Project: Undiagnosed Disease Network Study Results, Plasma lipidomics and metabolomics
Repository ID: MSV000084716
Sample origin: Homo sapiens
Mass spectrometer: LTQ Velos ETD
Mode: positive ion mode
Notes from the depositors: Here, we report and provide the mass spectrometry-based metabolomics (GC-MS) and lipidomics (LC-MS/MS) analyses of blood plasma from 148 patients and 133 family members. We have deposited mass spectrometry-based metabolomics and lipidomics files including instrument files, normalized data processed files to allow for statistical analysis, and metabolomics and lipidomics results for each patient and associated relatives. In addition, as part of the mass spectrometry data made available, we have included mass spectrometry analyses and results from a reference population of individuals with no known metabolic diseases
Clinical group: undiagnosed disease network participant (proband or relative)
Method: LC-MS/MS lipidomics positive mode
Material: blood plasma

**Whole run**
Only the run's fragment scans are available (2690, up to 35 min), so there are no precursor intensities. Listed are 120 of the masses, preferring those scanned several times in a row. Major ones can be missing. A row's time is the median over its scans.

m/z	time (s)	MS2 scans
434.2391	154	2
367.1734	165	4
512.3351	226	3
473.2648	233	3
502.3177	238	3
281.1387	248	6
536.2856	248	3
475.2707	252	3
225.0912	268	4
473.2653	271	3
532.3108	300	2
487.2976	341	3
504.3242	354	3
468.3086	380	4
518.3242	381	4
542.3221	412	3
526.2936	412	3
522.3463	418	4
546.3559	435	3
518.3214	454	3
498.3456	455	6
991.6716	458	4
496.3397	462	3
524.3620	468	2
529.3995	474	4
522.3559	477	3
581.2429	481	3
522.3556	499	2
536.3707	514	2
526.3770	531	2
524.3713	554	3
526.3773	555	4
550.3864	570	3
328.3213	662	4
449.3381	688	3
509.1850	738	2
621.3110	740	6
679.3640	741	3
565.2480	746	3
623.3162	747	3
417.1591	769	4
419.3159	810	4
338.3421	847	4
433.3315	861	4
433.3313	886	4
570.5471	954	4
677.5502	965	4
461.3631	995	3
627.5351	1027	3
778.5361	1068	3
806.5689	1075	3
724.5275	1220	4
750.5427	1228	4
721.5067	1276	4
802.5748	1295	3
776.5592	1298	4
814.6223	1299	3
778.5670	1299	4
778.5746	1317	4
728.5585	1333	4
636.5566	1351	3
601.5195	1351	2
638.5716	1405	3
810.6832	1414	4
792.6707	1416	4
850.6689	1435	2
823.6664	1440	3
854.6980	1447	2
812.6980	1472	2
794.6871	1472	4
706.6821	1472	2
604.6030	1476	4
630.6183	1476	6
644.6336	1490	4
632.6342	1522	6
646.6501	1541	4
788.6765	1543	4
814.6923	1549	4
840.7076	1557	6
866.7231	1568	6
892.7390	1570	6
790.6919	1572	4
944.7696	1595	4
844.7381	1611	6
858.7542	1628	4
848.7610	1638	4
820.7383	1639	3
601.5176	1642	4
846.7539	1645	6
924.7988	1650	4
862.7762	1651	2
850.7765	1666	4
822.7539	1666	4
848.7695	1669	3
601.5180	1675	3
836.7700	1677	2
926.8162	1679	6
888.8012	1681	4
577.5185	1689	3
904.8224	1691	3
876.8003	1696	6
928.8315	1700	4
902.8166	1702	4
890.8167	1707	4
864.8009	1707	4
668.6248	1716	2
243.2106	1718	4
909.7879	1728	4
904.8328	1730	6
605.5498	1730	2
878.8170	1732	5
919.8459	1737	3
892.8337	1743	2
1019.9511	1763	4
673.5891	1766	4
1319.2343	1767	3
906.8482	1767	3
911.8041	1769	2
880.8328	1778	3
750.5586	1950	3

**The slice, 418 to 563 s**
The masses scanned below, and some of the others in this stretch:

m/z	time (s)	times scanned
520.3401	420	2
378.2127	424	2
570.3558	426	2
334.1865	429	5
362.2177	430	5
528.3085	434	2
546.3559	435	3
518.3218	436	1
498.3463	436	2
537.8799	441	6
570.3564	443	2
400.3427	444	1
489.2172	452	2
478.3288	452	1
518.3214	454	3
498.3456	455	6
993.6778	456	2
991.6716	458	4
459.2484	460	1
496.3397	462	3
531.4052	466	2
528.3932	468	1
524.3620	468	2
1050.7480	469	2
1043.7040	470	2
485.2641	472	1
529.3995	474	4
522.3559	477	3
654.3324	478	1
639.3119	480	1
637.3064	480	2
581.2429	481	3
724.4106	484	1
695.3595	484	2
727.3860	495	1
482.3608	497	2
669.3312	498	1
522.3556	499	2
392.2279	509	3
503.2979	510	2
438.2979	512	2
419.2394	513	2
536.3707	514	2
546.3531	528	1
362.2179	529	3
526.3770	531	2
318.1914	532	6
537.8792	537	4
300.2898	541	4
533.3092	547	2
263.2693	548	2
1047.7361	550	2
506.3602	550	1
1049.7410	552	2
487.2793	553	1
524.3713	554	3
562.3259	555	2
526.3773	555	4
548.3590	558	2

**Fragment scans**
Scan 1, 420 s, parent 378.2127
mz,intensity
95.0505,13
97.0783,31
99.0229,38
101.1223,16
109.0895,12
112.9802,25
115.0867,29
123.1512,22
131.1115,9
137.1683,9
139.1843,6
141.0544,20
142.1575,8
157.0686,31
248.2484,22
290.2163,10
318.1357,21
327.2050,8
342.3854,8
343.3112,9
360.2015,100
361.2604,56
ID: Tentative composition C17H32NO8+. This scan alone may not settle the call.

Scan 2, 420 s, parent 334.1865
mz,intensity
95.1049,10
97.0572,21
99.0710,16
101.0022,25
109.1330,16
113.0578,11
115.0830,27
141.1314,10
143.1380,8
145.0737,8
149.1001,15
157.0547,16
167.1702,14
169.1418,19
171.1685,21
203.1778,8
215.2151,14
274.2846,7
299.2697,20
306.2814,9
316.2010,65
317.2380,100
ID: Composition C15H28NO7+; not identified further. This scan alone may not settle the call.

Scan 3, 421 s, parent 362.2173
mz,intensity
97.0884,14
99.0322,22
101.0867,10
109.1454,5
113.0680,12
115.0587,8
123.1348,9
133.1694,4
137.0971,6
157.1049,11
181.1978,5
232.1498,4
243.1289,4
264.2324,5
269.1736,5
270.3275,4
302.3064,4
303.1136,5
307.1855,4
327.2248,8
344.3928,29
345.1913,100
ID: Composition C17H32NO7+; not identified further. This scan alone may not settle the call.
Peaks: 345.1913 C17H29O7+; 137.0971 C9H13O+

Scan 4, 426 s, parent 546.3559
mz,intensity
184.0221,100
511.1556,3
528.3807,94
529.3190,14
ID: Composition C28H53NO7P+; not identified further. This scan alone may not settle the call. Much of the strong signal is not assigned to this ion.

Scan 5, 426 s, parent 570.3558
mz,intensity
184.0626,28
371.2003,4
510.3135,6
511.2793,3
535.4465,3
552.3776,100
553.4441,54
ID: Composition C30H53NO7P+; not identified further. This scan alone may not settle the call. Much of the strong signal is not assigned to this ion.

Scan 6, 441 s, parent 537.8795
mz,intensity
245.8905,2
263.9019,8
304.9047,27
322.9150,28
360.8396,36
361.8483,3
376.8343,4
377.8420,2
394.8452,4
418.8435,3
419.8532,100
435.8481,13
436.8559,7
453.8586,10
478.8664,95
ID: Reads as inorganic or metal-containing ion.

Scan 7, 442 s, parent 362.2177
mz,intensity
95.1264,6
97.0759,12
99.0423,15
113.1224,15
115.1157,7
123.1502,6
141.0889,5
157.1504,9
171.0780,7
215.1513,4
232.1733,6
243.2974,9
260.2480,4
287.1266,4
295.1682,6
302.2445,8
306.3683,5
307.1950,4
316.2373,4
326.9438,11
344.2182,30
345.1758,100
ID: Tentative composition C17H32NO7+. This scan alone may not settle the call.

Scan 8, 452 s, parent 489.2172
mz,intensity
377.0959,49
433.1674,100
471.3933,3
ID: Ranked ion formulas (unconfirmed): C32H29N2O3+, score 0.17.

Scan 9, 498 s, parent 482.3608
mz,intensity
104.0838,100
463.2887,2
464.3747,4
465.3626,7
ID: Composition C24H53NO6P+; not identified further. This scan alone may not settle the call.

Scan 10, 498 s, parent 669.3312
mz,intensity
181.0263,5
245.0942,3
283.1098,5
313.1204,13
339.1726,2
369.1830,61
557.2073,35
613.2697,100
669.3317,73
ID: Ranked ion formulas (unconfirmed): C34H55O9P2+, score 0.37. Neutral losses: C4H8 to 613.2697.

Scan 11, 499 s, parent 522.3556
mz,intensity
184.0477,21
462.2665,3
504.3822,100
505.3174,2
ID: Composition C26H53NO7P+; not identified further. This scan alone may not settle the call. Much of the strong signal is not assigned to this ion.

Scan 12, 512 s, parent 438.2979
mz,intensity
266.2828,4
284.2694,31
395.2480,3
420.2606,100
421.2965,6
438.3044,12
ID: Composition C21H45NO6P+; not identified further. This scan alone may not settle the call.

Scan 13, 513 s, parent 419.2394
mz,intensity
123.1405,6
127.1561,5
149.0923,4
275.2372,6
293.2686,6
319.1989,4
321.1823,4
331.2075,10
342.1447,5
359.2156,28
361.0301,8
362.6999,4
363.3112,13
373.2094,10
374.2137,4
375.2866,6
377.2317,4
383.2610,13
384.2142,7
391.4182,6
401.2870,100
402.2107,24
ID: Tentative composition C22H36NaO6+. This scan alone may not settle the call.

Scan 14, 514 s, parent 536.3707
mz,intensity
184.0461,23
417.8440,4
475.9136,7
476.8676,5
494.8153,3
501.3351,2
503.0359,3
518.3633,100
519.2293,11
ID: Tentative composition C27H55NO7P+.

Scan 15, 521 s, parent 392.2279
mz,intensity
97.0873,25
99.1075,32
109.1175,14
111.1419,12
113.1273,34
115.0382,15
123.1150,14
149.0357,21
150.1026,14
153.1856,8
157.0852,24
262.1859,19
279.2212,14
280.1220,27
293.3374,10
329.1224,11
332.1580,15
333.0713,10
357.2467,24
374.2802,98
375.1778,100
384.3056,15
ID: Tentative composition C18H34NO8+. This scan alone may not settle the call.

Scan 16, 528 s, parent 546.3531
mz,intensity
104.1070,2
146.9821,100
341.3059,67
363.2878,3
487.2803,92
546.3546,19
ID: Likely the lipid LPC 18:0 (C26H54NO7P, [M+Na]+).
Peaks: 546.3546 C26H54NNaO7P+ precursor; 487.2803 C23H45NaO7P+; 341.3059 C21H41O3+; 146.9821 C2H5NaO4P+

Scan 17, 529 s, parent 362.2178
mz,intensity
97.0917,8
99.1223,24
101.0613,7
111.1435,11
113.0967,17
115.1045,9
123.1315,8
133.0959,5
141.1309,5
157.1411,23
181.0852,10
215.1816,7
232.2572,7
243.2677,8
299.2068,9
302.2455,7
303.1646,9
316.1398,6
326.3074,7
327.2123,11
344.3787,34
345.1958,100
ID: Tentative composition C17H32NO7+. This scan alone may not settle the call.

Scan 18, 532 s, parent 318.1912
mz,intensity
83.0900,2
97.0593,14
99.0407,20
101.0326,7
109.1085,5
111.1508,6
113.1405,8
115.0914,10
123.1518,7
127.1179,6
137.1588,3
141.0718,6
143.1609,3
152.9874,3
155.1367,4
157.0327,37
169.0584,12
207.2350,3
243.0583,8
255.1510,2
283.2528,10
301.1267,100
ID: Composition C15H28NO6+; not identified further. This scan alone may not settle the call. Much of the strong signal is not assigned to this ion.

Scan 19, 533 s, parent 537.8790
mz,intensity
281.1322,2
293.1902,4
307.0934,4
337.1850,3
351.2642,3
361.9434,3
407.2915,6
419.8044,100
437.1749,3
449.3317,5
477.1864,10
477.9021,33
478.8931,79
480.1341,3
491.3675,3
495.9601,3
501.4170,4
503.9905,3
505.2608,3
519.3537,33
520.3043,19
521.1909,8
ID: Reads as inorganic or metal-containing ion. This scan alone may not settle the call.

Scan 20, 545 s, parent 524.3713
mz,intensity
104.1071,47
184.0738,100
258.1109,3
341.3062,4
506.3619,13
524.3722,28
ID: [M+H]+ of LPC 18:0, C26H54NO7P (rule-based lipid annotation).
Peaks: 524.3722 C26H55NO7P+ precursor; 506.3619 C26H53NO6P+; 184.0738 C5H15NO4P+; 104.1071 C5H14NO+

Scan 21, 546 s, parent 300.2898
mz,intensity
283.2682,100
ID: Composition C18H38NO2+; not identified further. Much of the strong signal is not assigned to this ion.

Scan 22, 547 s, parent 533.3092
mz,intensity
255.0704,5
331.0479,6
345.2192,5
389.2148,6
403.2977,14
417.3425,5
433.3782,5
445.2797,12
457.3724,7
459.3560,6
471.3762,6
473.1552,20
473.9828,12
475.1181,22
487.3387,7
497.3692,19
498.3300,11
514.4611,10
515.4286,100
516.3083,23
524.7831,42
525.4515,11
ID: Tentative composition C30H45O8+. This scan alone may not settle the call.

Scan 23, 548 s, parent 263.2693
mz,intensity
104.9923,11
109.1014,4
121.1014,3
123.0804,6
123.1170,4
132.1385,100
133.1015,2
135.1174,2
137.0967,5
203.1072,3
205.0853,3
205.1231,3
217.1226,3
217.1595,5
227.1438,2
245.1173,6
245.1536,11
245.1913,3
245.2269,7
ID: Tentative composition C14H35N2O2+.
Peaks: 132.1385 C7H18NO+; 109.1014 C8H13+

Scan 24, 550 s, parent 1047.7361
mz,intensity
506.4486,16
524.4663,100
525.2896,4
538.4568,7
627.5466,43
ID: Elutes with scan 20, and together they fit one molecule, C26H54NO7P, as [M+H]+ there and [2M+H]+ here. That would make the ion C52H109N2O14P2+.

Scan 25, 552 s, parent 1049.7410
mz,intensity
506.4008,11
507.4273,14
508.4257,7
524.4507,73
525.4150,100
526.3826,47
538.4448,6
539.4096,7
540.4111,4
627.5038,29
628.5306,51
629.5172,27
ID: Composition C52H109N2O14P2+; not identified further. What was isolated is the M+2 isotope of that ion.

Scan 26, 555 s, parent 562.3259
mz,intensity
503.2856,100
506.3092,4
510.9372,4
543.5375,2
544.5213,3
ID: Appears at about the same time as scan 20, and together they fit one molecule, C26H54NO7P, as [M+H]+ there and [M+K]+ here. The ion is then C26H54KNO7P+.

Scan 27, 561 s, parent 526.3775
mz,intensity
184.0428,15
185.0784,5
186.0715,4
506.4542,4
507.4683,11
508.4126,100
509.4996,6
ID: Tentative composition C26H55NO7P+. What was isolated is the M+2 isotope of that ion.

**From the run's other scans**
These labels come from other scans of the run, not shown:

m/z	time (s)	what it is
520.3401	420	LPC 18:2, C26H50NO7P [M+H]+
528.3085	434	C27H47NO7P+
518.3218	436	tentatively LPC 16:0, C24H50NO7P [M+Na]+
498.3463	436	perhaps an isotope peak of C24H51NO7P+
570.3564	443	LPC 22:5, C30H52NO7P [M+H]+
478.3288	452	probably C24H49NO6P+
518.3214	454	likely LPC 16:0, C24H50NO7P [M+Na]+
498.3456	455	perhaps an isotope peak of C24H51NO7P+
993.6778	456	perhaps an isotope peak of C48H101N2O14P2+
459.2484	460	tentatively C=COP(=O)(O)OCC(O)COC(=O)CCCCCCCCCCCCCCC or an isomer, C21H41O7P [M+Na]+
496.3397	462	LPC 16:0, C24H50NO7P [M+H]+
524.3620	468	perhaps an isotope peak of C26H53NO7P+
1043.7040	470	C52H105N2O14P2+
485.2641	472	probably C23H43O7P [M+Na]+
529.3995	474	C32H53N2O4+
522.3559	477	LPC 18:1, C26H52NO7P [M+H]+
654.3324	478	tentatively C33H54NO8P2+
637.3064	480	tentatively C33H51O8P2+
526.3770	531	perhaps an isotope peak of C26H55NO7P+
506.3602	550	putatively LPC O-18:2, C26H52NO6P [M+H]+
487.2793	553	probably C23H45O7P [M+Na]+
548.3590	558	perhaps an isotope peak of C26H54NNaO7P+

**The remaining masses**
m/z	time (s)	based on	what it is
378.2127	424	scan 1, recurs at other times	tentatively C17H32NO8+ (perhaps background, or a peak's tail)
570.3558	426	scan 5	probably C30H53NO7P+ (the spectrum may be mixed)
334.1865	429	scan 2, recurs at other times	probably C15H28NO7+ (perhaps background, or a peak's tail)
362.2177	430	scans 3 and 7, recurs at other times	probably C17H32NO7+ (perhaps background, or a peak's tail)
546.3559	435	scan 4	probably C28H53NO7P+ (the spectrum may be mixed)
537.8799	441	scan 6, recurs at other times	probably an inorganic or metal-containing ion (perhaps background, or a peak's tail)
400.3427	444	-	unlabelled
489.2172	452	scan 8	unlabelled
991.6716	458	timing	probably [2M+H]+ of the molecule that gives 496.3397 (LPC 16:0)
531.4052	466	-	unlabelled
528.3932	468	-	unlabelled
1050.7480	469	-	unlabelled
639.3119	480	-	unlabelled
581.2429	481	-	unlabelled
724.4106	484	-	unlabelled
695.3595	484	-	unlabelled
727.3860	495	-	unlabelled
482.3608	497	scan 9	probably C24H53NO6P+
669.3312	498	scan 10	unlabelled
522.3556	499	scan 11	probably C26H53NO7P+ (the spectrum may be mixed)
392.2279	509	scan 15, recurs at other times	tentatively C18H34NO8+ (perhaps background, or a peak's tail)
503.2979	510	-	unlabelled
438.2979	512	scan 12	probably C21H45NO6P+
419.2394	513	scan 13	tentatively C22H36NaO6+
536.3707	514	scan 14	tentatively C27H55NO7P+
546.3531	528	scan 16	likely LPC 18:0, C26H54NO7P [M+Na]+
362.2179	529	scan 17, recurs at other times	tentatively C17H32NO7+ (perhaps background, or a peak's tail)
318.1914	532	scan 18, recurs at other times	probably C15H28NO6+ (the spectrum may be mixed) (perhaps background, or a peak's tail)
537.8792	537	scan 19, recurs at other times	probably an inorganic or metal-containing ion (perhaps background, or a peak's tail)
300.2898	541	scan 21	probably C18H38NO2+ (the spectrum may be mixed)
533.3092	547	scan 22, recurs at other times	tentatively C30H45O8+ (perhaps background, or a peak's tail)
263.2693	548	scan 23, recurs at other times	tentatively C14H35N2O2+ (perhaps background, or a peak's tail)
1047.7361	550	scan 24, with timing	probably [2M+H]+ of the molecule that gives 524.3713 (LPC 18:0)
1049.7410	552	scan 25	perhaps an isotope peak of C52H109N2O14P2+
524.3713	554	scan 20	LPC 18:0, C26H54NO7P [M+H]+
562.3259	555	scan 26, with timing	probably [M+K]+ of the molecule that gives 524.3713 (LPC 18:0)
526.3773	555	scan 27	perhaps an isotope peak of C26H55NO7P+

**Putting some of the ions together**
- At 462 s, 2 masses probably come from one molecule, LPC 16:0 (C24H50NO7P): 496.3397 [M+H]+ and 991.6716 [2M+H]+.
- At 554 s, 3 masses probably come from one molecule, LPC 18:0 (C26H54NO7P): 524.3713 [M+H]+, 562.3259 [M+K]+ and 1047.7361 [2M+H]+.